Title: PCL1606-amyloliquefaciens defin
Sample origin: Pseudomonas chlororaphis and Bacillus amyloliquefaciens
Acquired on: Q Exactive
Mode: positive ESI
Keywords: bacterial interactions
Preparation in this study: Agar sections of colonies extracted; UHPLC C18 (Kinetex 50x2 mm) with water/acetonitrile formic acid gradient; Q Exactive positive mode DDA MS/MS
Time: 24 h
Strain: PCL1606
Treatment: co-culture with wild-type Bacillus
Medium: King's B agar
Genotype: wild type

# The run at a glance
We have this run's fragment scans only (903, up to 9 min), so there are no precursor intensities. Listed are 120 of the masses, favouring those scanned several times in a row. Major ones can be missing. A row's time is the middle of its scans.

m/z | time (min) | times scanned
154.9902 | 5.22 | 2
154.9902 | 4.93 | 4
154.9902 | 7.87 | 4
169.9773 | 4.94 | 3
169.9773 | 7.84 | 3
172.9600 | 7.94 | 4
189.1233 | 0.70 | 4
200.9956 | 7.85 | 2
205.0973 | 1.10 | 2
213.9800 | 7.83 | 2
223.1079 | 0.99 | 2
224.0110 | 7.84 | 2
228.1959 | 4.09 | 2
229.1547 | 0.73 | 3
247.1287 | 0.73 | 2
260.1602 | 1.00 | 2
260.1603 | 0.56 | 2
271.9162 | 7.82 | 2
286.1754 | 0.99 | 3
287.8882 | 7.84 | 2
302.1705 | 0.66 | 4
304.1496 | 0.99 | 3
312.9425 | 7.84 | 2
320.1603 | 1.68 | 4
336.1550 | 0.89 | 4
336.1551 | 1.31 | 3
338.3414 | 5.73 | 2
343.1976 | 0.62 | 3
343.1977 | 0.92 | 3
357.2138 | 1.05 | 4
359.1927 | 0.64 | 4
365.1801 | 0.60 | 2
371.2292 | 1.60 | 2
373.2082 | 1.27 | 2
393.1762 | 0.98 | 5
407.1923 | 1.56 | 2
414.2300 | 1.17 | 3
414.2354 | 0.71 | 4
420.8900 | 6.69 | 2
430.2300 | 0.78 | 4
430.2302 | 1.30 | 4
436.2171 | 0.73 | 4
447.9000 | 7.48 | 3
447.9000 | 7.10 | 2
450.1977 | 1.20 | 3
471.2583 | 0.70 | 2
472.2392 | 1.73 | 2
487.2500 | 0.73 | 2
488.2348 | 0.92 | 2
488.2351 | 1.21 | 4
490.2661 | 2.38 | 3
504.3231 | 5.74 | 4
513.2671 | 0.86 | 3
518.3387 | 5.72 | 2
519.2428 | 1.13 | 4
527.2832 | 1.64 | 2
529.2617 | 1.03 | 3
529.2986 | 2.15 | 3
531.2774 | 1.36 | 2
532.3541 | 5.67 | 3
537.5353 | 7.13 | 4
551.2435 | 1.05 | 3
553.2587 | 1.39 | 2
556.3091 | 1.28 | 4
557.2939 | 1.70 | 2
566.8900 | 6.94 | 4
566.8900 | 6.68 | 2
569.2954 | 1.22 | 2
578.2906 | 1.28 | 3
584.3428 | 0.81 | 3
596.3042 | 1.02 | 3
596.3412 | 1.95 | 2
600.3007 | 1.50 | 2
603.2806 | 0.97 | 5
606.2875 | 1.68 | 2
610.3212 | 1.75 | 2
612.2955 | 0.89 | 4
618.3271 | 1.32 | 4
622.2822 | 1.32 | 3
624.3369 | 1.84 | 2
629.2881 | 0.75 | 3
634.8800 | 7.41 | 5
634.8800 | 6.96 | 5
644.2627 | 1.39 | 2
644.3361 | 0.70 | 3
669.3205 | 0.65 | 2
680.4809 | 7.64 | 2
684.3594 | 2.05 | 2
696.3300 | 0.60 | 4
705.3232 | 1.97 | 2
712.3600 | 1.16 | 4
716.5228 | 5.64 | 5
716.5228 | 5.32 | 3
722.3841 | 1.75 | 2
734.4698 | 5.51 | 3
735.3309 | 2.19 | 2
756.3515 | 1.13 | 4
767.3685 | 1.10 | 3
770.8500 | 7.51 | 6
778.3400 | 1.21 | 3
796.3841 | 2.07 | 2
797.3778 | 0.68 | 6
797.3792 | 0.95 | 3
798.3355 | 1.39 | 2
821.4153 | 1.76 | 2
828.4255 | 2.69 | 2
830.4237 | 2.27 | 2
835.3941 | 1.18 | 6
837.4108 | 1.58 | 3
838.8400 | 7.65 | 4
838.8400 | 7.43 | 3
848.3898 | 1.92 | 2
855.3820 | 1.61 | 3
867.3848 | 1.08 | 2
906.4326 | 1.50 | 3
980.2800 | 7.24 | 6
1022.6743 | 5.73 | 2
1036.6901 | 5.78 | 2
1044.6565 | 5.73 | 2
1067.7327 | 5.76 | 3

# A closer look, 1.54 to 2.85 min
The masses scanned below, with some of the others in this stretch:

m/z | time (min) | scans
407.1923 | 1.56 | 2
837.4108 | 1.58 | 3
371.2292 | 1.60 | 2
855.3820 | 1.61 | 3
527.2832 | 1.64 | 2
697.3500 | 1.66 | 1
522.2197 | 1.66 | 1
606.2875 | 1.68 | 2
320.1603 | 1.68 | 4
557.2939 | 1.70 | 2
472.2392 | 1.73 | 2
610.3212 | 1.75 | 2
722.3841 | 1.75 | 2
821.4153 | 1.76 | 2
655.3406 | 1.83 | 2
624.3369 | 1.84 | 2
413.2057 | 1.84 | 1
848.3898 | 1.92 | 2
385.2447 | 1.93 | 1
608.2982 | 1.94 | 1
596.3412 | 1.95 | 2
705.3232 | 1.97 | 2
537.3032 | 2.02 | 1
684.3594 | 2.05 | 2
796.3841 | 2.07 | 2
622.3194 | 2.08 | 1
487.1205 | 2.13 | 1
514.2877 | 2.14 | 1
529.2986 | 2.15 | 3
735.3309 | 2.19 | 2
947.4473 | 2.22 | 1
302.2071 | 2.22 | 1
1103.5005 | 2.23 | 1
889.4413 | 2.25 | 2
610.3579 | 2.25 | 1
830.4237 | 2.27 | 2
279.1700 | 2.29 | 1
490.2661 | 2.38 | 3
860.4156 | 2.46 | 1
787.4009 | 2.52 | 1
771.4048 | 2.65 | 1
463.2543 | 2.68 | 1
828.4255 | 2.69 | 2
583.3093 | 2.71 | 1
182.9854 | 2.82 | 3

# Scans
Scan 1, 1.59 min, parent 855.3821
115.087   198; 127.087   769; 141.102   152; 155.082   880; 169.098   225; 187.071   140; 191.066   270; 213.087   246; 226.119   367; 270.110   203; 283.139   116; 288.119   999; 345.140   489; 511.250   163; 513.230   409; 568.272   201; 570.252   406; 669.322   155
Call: By mass alone: 169.098 C8H13N2O2+, 155.082 C7H11N2O2+, 141.102 C7H13N2O+, 127.087 C6H11N2O+, 115.087 C5H11N2O+.

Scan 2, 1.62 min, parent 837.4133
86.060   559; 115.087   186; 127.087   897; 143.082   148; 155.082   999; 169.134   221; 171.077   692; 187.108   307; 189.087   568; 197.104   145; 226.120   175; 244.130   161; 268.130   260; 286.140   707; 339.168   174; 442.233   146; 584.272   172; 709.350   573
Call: Ion C36H57N10O13+, likely [M+H]+ of C36H56N10O13; structure open. A better scan would help confirm this. (p = 0.70).
Peak assignments: m/z 709.350 C31H49N8O11+ loss of C5H8N2O2 | m/z 584.272 C29H38N5O8+ | m/z 442.233 C24H32N3O5+ | m/z 339.168 C16H19N8O+ | m/z 286.140 C12H20N3O5+ | m/z 226.120 C12H18O4+• | m/z 197.104 C8H13N4O2+ | m/z 189.087 C7H13N2O4+ | m/z 187.108 C8H15N2O3+ | m/z 171.077 C7H11N2O3+ | m/z 169.134 C9H17N2O+ | m/z 155.082 C7H11N2O2+ | m/z 143.082 C6H11N2O2+ | m/z 127.087 C6H11N2O+ | m/z 115.087 C5H11N2O+ | m/z 86.060 C4H8NO+

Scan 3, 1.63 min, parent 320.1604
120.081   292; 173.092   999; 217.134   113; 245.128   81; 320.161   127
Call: Likely Phe-Pro-Gly, NC(Cc1ccccc1)C(=O)N1CCCC1C(=O)NCC(=O)O or a close isomer (C16H21N3O4, [M+H]+). (p = 0.81).
Peak assignments: m/z 320.161 C16H22N3O4+ precursor | m/z 245.128 C14H17N2O2+ loss of C2H5NO2 | m/z 217.134 C13H17N2O+ loss of C3H5NO3 | m/z 173.092 C7H13N2O3+ loss of C9H9NO | m/z 120.081 C8H10N+

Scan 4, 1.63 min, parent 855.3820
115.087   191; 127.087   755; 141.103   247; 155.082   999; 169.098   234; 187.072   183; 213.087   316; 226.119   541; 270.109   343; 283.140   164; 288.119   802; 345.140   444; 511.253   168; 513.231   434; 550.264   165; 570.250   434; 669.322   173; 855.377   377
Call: By mass alone: 155.082 C7H11N2O2+, 141.103 C7H13N2O+, 127.087 C6H11N2O+, 115.087 C5H11N2O+.

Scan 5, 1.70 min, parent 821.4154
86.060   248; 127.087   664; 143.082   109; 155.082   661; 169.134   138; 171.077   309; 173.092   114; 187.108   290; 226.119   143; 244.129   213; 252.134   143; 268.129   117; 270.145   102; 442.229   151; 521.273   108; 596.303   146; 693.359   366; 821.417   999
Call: Ion C36H57N10O12+, likely [M+H]+ of C36H56N10O12; structure open. (p = 0.77).
Candidates for C36H56N10O12 [M+H]+, with the chance of each: CC(N)C(=O)NCC(=O)N1CCCC1C(=O)N1CCCC1C(=O)NCC(=O)N1CCCC1C(=O)NC(C(=O)NCC(=O)N1CCCC1C(=O)NC(C)C(=O)O)C(C)O (in silico), p=0.11 | none of these, p=0.89
Peak assignments: m/z 821.417 C36H57N10O12+ precursor | m/z 270.145 C12H20N3O4+ | m/z 268.129 C12H18N3O4+ | m/z 252.134 C12H18N3O3+ | m/z 244.129 C10H18N3O4+ | m/z 226.119 C10H16N3O3+ | m/z 187.108 C8H15N2O3+ | m/z 173.092 C7H13N2O3+ | m/z 171.077 C7H11N2O3+ | m/z 169.134 C9H17N2O+ | m/z 155.082 C7H11N2O2+ | m/z 143.082 C6H11N2O2+ | m/z 127.087 C6H11N2O+ | m/z 86.060 C4H8NO+

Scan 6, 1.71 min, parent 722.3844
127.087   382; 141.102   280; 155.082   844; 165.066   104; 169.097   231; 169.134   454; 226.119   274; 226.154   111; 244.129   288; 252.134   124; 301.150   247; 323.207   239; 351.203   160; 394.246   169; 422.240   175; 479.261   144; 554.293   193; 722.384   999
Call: Ion C32H52N9O10+, likely [M+H]+ of C32H51N9O10; structure open. (p = 0.78).
Peak assignments: m/z 722.384 C32H52N9O10+ precursor | m/z 554.293 C24H40N7O8+ loss of C8H12N2O2 | m/z 351.203 C17H27N4O4+ | m/z 252.134 C12H18N3O3+ | m/z 244.129 C10H18N3O4+ | m/z 226.154 C9H18N6O+• | m/z 226.119 C10H16N3O3+ | m/z 169.134 C9H17N2O+ | m/z 169.097 C8H13N2O2+ | m/z 165.066 C8H9N2O2+ | m/z 155.082 C7H11N2O2+ | m/z 141.102 C7H13N2O+ | m/z 127.087 C6H11N2O+

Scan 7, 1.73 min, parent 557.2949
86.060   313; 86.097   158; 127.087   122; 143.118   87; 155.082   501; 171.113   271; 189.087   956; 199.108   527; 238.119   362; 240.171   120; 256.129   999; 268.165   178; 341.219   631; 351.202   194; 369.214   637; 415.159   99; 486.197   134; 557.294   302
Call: Formula candidates: C27H42N4NaO7+ 0.08. By mass alone: 171.113 C8H15N2O2+, 155.082 C7H11N2O2+, 143.118 C7H15N2O+, 127.087 C6H11N2O+, 86.097 C5H12N+, 86.060 C4H8NO+.

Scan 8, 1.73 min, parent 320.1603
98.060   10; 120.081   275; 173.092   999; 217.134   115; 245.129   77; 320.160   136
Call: Likely Phe-Pro-Gly, NC(Cc1ccccc1)C(=O)N1CCCC1C(=O)NCC(=O)O or a close isomer (C16H21N3O4, [M+H]+). (p = 0.81).
Peak assignments: m/z 320.160 C16H22N3O4+ precursor | m/z 245.129 C14H17N2O2+ loss of C2H5NO2 | m/z 217.134 C13H17N2O+ loss of C3H5NO3 | m/z 173.092 C7H13N2O3+ loss of C9H9NO | m/z 120.081 C8H10N+

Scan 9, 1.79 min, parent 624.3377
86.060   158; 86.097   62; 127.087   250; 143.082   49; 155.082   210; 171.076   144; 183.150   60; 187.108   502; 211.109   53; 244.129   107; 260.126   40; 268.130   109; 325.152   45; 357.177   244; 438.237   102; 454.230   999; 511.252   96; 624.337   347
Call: Ion C28H46N7O9+, likely [M+H]+ of C28H45N7O9; structure open. (p = 0.71).
Peak assignments: m/z 624.337 C28H46N7O9+ precursor | m/z 511.252 C22H35N6O8+ loss of C6H11NO | m/z 454.230 C20H32N5O7+ loss of C8H14N2O2 | m/z 438.237 C22H34N2O7+• | m/z 357.177 C15H25N4O6+ | m/z 244.129 C10H18N3O4+ | m/z 211.109 C10H15N2O3+ | m/z 187.108 C8H15N2O3+ | m/z 183.150 C10H19N2O+ | m/z 171.076 C7H11N2O3+ | m/z 155.082 C7H11N2O2+ | m/z 143.082 C6H11N2O2+ | m/z 127.087 C6H11N2O+ | m/z 86.097 C5H12N+ | m/z 86.060 C4H8NO+

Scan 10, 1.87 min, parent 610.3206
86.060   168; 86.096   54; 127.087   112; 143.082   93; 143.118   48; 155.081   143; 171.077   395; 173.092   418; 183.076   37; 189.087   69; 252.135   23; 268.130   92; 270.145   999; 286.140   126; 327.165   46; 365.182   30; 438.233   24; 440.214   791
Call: Tentative composition C27H44N7O9+. (p = 0.65).
Peak assignments: m/z 440.214 C19H30N5O7+ loss of C8H14N2O2 | m/z 286.140 C12H20N3O5+ | m/z 270.145 C12H20N3O4+ | m/z 268.130 C12H18N3O4+ | m/z 189.087 C7H13N2O4+ | m/z 173.092 C7H13N2O3+ | m/z 171.077 C7H11N2O3+ | m/z 155.081 C7H11N2O2+ | m/z 143.118 C7H15N2O+ | m/z 143.082 C6H11N2O2+ | m/z 127.087 C6H11N2O+ | m/z 86.096 C5H12N+ | m/z 86.060 C4H8NO+

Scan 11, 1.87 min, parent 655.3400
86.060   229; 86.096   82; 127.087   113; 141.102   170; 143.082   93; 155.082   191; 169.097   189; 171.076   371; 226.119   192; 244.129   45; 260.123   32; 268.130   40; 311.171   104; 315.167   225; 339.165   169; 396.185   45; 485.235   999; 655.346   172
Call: Ion C28H47N8O10+, likely [M+H]+ of C28H46N8O10; structure open. (p = 0.80).
Peak assignments: m/z 655.346 C28H47N8O10+ precursor | m/z 485.235 C20H33N6O8+ loss of C8H14N2O2 | m/z 339.165 C14H27O9+ | m/z 311.171 C14H23N4O4+ | m/z 244.129 C10H18N3O4+ | m/z 226.119 C10H16N3O3+ | m/z 171.076 C7H11N2O3+ | m/z 169.097 C8H13N2O2+ | m/z 155.082 C7H11N2O2+ | m/z 143.082 C6H11N2O2+ | m/z 141.102 C7H13N2O+ | m/z 127.087 C6H11N2O+ | m/z 86.096 C5H12N+ | m/z 86.060 C4H8NO+

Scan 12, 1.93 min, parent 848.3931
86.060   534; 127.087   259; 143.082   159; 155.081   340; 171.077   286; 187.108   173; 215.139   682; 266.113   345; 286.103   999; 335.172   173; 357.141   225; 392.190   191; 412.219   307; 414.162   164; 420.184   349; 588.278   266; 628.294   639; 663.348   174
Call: By mass alone: 171.077 C7H11N2O3+, 155.081 C7H11N2O2+, 143.082 C6H11N2O2+, 127.087 C6H11N2O+, 86.060 C4H8NO+.

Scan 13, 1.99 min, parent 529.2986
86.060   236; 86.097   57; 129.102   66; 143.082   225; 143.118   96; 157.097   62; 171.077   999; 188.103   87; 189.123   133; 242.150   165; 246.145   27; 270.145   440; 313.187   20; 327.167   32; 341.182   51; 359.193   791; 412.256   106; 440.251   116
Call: Ion C23H41N6O8+, likely [M+H]+ of C23H40N6O8; structure open. (p = 0.88). Likely class: Carboxylic acids and derivatives.
Peak assignments: m/z 440.251 C20H34N5O6+ loss of C3H7NO2 | m/z 412.256 C19H34N5O5+ loss of C4H7NO3 | m/z 359.193 C15H27N4O6+ loss of C8H14N2O2 | m/z 341.182 C15H25N4O5+ loss of C8H16N2O3 | m/z 270.145 C12H20N3O4+ | m/z 242.150 C11H20N3O3+ | m/z 189.123 C8H17N2O3+ | m/z 188.103 C7H14N3O3+ | m/z 171.077 C7H11N2O3+ | m/z 157.097 C7H13N2O2+ | m/z 143.118 C7H15N2O+ | m/z 143.082 C6H11N2O2+ | m/z 129.102 C6H13N2O+ | m/z 86.097 C5H12N+ | m/z 86.060 C4H8NO+

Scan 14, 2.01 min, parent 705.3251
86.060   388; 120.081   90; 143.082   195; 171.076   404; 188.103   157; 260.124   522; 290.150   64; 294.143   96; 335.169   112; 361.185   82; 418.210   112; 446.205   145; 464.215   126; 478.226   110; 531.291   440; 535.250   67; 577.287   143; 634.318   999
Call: By mass alone: 171.076 C7H11N2O3+, 143.082 C6H11N2O2+, 120.081 C8H10N+, 86.060 C4H8NO+.

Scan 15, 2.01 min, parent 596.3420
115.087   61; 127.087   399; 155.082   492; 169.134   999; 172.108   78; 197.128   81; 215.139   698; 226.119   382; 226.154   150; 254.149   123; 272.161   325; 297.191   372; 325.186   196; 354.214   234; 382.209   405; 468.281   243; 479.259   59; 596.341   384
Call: Ion C27H46N7O8+, likely [M+H]+ of C27H45N7O8; structure open. (p = 0.78).
Peak assignments: m/z 596.341 C27H46N7O8+ precursor | m/z 468.281 C22H38N5O6+ loss of C5H8N2O2 | m/z 382.209 C17H28N5O5+ | m/z 272.161 C12H22N3O4+ | m/z 254.149 C12H20N3O3+ | m/z 226.154 C11H20N3O2+ | m/z 226.119 C10H16N3O3+ | m/z 215.139 C10H19N2O3+ | m/z 197.128 C10H17N2O2+ | m/z 172.108 C7H14N3O2+ | m/z 169.134 C9H17N2O+ | m/z 155.082 C7H11N2O2+ | m/z 127.087 C6H11N2O+ | m/z 115.087 C5H11N2O+

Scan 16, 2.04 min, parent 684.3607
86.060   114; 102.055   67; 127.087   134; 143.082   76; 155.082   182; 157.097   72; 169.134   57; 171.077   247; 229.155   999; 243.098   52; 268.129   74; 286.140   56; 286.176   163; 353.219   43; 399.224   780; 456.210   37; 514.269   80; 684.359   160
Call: Formula candidates: C35H50N5O9+ 0.36. By mass alone: 171.077 C7H11N2O3+, 169.134 C9H17N2O+, 157.097 C7H13N2O2+, 155.082 C7H11N2O2+, 143.082 C6H11N2O2+, 127.087 C6H11N2O+, 102.055 C4H8NO2+, 86.060 C4H8NO+.

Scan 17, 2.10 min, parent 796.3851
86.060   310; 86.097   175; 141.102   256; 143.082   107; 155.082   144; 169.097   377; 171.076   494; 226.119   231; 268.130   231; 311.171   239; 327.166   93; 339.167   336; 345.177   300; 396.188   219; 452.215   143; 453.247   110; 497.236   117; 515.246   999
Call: Tentative composition C34H54N9O13+. (p = 0.67).
Peak assignments: m/z 453.247 C20H33N6O6+ | m/z 311.171 C14H23N4O4+ | m/z 226.119 C10H16N3O3+ | m/z 171.076 C7H11N2O3+ | m/z 169.097 C8H13N2O2+ | m/z 155.082 C7H11N2O2+ | m/z 143.082 C6H11N2O2+ | m/z 141.102 C7H13N2O+ | m/z 86.097 C5H12N+ | m/z 86.060 C4H8NO+

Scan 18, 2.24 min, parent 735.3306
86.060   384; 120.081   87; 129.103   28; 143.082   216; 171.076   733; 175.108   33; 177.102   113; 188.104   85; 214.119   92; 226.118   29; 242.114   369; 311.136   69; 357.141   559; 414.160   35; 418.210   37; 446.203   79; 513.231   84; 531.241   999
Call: Ion C32H47N8O12+, likely [M+H]+ of C32H46N8O12; structure open. (p = 0.80).
Candidates for C32H46N8O12 [M+H]+, with the chance of each: CC(NC(=O)CNC(=O)C1CC(O)CN1C(=O)C(Cc1ccccc1)NC(=O)CN)C(=O)NC(CC(=O)O)C(=O)NCC(=O)NC(C(=O)O)C(C)C (in silico), p=0.14 | none of these, p=0.86
Peak assignments: m/z 531.241 C21H35N6O10+ | m/z 513.231 C21H33N6O9+ | m/z 242.114 C10H16N3O4+ | m/z 214.119 C9H16N3O3+ | m/z 188.104 C7H14N3O3+ | m/z 177.102 C10H13N2O+ | m/z 171.076 C7H11N2O3+ | m/z 143.082 C6H11N2O2+ | m/z 120.081 C8H10N+ | m/z 86.060 C4H8NO+

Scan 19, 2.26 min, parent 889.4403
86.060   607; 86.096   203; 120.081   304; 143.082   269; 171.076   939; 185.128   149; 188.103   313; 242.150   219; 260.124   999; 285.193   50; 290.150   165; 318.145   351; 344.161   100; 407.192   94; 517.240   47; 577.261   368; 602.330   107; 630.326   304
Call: Tentative composition C40H61N10O13+. (p = 0.56).
Peak assignments: m/z 344.161 C18H22N3O4+ | m/z 318.145 C16H20N3O4+ | m/z 290.150 C15H20N3O3+ | m/z 285.193 C13H25N4O3+ | m/z 260.124 C10H18N3O5+ | m/z 242.150 C11H20N3O3+ | m/z 188.103 C7H14N3O3+ | m/z 185.128 C9H17N2O2+ | m/z 171.076 C7H11N2O3+ | m/z 143.082 C6H11N2O2+ | m/z 120.081 C8H10N+ | m/z 86.096 C5H12N+ | m/z 86.060 C4H8NO+

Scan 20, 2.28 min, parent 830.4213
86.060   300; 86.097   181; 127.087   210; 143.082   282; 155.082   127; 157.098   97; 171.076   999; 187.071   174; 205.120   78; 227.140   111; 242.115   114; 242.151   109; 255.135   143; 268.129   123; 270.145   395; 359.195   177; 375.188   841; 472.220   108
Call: By mass alone: 171.076 C7H11N2O3+, 157.098 C7H13N2O2+, 155.082 C7H11N2O2+, 143.082 C6H11N2O2+, 127.087 C6H11N2O+, 86.097 C5H12N+, 86.060 C4H8NO+.

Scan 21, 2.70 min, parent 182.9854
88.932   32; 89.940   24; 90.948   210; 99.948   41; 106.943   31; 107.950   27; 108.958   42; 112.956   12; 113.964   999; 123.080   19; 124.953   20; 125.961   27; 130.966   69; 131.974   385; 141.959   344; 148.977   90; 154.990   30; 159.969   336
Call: Reads as inorganic or metal-containing ion. (p = 0.80)

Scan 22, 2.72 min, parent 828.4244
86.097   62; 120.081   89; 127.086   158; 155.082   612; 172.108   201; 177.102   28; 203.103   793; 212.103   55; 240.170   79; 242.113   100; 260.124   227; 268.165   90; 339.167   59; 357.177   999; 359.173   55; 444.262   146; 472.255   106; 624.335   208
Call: Ion C39H58N9O11+, likely [M+H]+ of C39H57N9O11; structure open. (p = 0.86).
Peak assignments: m/z 624.335 C28H46N7O9+ | m/z 357.177 C15H25N4O6+ | m/z 260.124 C10H18N3O5+ | m/z 242.113 C10H16N3O4+ | m/z 240.170 C12H22N3O2+ | m/z 212.103 C9H14N3O3+ | m/z 203.103 C8H15N2O4+ | m/z 172.108 C7H14N3O2+ | m/z 155.082 C7H11N2O2+ | m/z 127.086 C6H11N2O+ | m/z 120.081 C8H10N+ | m/z 86.097 C5H12N+

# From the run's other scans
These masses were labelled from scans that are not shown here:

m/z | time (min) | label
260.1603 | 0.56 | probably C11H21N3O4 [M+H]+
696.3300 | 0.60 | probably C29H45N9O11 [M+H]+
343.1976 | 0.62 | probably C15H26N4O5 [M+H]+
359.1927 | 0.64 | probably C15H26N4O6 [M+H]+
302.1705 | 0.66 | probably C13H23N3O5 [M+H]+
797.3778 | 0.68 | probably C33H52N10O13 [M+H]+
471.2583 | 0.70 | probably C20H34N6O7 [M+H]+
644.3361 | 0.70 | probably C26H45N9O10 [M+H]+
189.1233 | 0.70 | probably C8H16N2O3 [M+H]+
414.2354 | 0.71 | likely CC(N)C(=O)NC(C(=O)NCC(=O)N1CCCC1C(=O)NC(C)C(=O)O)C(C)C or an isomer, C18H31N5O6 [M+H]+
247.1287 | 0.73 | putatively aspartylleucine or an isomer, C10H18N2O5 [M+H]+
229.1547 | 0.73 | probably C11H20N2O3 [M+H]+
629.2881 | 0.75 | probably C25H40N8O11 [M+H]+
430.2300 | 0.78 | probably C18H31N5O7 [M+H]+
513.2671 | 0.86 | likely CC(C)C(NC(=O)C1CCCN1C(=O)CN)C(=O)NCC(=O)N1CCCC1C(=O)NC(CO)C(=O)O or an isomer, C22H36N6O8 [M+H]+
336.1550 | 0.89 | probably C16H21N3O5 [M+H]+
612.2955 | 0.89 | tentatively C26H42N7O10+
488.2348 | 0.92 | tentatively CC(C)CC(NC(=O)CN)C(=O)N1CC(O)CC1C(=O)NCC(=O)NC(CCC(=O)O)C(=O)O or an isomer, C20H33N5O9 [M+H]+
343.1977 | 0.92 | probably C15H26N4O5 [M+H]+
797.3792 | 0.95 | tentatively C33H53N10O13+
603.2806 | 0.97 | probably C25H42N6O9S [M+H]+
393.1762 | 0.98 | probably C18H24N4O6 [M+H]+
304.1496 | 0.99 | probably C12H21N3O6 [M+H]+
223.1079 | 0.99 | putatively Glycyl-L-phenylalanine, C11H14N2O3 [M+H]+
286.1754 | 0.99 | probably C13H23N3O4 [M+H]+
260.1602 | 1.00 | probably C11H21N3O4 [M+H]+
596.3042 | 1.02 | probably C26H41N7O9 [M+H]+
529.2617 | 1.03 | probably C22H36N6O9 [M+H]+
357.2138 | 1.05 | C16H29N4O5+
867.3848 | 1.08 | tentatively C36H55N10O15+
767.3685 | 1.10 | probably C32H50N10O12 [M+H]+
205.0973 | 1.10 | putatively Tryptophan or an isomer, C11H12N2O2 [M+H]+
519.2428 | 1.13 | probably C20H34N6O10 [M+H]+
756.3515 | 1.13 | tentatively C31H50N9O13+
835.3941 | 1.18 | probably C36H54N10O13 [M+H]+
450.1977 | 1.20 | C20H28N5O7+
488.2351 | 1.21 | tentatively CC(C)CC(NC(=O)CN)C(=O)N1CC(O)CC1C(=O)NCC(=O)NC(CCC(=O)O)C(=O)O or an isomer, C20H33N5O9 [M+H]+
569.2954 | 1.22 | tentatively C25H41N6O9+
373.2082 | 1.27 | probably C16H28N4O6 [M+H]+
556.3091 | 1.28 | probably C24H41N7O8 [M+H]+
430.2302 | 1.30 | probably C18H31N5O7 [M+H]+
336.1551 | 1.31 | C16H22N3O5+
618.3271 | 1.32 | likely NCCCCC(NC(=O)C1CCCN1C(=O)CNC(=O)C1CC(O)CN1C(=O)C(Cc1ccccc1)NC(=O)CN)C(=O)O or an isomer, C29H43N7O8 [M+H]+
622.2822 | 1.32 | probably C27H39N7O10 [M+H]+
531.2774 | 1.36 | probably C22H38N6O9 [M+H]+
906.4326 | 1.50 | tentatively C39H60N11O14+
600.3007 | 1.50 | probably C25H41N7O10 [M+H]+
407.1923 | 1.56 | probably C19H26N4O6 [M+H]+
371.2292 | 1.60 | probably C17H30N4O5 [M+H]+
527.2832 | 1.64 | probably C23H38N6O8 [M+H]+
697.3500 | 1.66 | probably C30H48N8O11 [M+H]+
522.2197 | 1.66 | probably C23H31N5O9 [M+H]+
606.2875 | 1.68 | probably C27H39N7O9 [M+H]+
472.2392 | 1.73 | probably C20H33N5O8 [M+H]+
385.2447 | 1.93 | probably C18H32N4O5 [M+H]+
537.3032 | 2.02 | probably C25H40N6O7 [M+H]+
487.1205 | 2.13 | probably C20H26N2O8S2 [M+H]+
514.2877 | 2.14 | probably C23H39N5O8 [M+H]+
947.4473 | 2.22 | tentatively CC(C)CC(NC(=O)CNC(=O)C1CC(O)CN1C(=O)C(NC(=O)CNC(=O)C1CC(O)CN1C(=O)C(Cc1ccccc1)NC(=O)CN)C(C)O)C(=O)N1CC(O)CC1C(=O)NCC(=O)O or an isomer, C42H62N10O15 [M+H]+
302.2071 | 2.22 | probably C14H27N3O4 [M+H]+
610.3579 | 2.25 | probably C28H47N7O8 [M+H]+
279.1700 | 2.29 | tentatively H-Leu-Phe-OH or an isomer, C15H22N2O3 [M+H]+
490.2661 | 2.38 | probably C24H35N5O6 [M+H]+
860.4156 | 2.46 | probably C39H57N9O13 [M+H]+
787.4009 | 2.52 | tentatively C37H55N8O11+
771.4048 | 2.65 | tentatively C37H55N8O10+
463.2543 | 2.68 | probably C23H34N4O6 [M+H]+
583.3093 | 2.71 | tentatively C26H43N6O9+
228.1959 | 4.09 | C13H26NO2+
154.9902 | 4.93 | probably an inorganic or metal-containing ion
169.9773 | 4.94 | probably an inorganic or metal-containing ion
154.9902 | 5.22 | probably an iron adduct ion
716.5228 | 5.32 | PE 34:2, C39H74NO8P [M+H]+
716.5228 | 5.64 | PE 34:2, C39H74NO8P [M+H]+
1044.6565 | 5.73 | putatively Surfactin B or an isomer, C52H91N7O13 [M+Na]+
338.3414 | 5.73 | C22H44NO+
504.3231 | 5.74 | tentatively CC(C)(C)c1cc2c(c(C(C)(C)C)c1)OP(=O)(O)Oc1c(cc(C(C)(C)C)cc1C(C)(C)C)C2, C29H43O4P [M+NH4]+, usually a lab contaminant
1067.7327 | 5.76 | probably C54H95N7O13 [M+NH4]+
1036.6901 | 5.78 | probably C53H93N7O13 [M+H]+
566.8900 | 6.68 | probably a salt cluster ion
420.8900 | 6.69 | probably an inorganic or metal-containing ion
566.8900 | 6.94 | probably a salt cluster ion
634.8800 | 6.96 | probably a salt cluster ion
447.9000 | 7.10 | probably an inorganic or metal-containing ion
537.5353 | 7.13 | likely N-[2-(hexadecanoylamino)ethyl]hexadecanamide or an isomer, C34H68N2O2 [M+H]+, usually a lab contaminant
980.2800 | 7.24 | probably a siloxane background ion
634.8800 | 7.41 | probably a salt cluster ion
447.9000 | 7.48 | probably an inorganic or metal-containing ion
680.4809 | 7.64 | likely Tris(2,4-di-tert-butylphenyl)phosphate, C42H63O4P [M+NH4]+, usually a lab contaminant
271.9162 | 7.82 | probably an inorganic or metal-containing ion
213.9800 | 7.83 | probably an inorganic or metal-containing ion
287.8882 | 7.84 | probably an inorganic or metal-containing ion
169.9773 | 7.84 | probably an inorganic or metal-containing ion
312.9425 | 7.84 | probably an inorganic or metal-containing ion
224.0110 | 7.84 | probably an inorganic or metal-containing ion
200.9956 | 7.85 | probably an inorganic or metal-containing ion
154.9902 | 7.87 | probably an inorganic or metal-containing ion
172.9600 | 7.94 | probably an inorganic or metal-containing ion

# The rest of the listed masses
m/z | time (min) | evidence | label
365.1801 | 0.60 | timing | probably [M+Na]+ of the molecule that gives 343.1976 (C15H26N4O5)
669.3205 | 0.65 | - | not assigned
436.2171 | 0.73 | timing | probably [M+Na]+ of the molecule that gives 414.2354 (C18H31N5O6)
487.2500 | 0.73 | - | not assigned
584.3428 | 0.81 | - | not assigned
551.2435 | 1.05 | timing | probably [M+Na]+ of the molecule that gives 529.2617 (C22H36N6O9)
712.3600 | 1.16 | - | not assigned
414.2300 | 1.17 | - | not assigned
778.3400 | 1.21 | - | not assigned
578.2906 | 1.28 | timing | probably [M+Na]+ of the molecule that gives 556.3091 (C24H41N7O8)
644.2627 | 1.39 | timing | probably [M+Na]+ of the molecule that gives 622.2822 (C27H39N7O10)
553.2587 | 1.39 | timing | probably [M+Na]+ of the molecule that gives 531.2774 (C22H38N6O9)
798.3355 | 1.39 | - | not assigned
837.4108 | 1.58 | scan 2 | probably C36H56N10O13 [M+H]+
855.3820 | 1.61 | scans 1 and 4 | not assigned
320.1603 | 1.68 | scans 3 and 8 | likely Phe-Pro-Gly or an isomer, C16H21N3O4 [M+H]+
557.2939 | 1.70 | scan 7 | not assigned
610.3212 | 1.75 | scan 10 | tentatively C27H44N7O9+
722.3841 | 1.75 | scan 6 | probably C32H51N9O10 [M+H]+
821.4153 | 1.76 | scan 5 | probably C36H56N10O12 [M+H]+
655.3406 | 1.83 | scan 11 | probably C28H46N8O10 [M+H]+
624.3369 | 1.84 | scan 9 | probably C28H45N7O9 [M+H]+
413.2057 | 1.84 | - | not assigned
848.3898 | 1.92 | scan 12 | not assigned
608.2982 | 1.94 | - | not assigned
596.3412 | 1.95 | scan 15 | probably C27H45N7O8 [M+H]+
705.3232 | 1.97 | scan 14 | not assigned
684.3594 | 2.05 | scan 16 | not assigned
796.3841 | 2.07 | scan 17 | tentatively C34H54N9O13+
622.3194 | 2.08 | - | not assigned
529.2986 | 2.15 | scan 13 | probably C23H40N6O8 [M+H]+
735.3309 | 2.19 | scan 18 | probably C32H46N8O12 [M+H]+
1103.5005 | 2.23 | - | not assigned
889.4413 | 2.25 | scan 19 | tentatively C40H61N10O13+
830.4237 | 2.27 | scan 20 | not assigned
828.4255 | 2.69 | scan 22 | probably C39H57N9O11 [M+H]+
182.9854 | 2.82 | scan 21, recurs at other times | probably an inorganic or metal-containing ion (perhaps background, or a peak's tail)
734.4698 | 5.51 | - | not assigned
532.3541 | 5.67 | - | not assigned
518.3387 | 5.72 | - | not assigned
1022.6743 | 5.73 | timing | probably [M+H]+ of the molecule that gives 1044.6565 (putatively Surfactin B or an isomer)
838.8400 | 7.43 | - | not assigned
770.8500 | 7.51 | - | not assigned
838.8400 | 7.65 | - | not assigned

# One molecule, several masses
- At 0.62 min, 2 masses probably come from one molecule, C15H26N4O5: 343.1976 [M+H]+ and 365.1801 [M+Na]+.
- At 0.71 min, 2 masses probably come from one molecule, likely CC(N)C(=O)NC(C(=O)NCC(=O)N1CCCC1C(=O)NC(C)C(=O)O)C(C)C or an isomer (C18H31N5O6): 414.2354 [M+H]+ and 436.2171 [M+Na]+.
- At 1.03 min, 2 masses probably come from one molecule, C22H36N6O9: 529.2617 [M+H]+ and 551.2435 [M+Na]+.
- At 1.28 min, 2 masses probably come from one molecule, C24H41N7O8: 556.3091 [M+H]+ and 578.2906 [M+Na]+.
- At 1.32 min, 2 masses probably come from one molecule, C27H39N7O10: 622.2822 [M+H]+ and 644.2627 [M+Na]+.
- At 1.36 min, 2 masses probably come from one molecule, C22H38N6O9: 531.2774 [M+H]+ and 553.2587 [M+Na]+.
- At 5.73 min, 2 masses probably come from one molecule, putatively Surfactin B or an isomer (C52H91N7O13): 1044.6565 [M+Na]+ and 1022.6743 [M+H]+.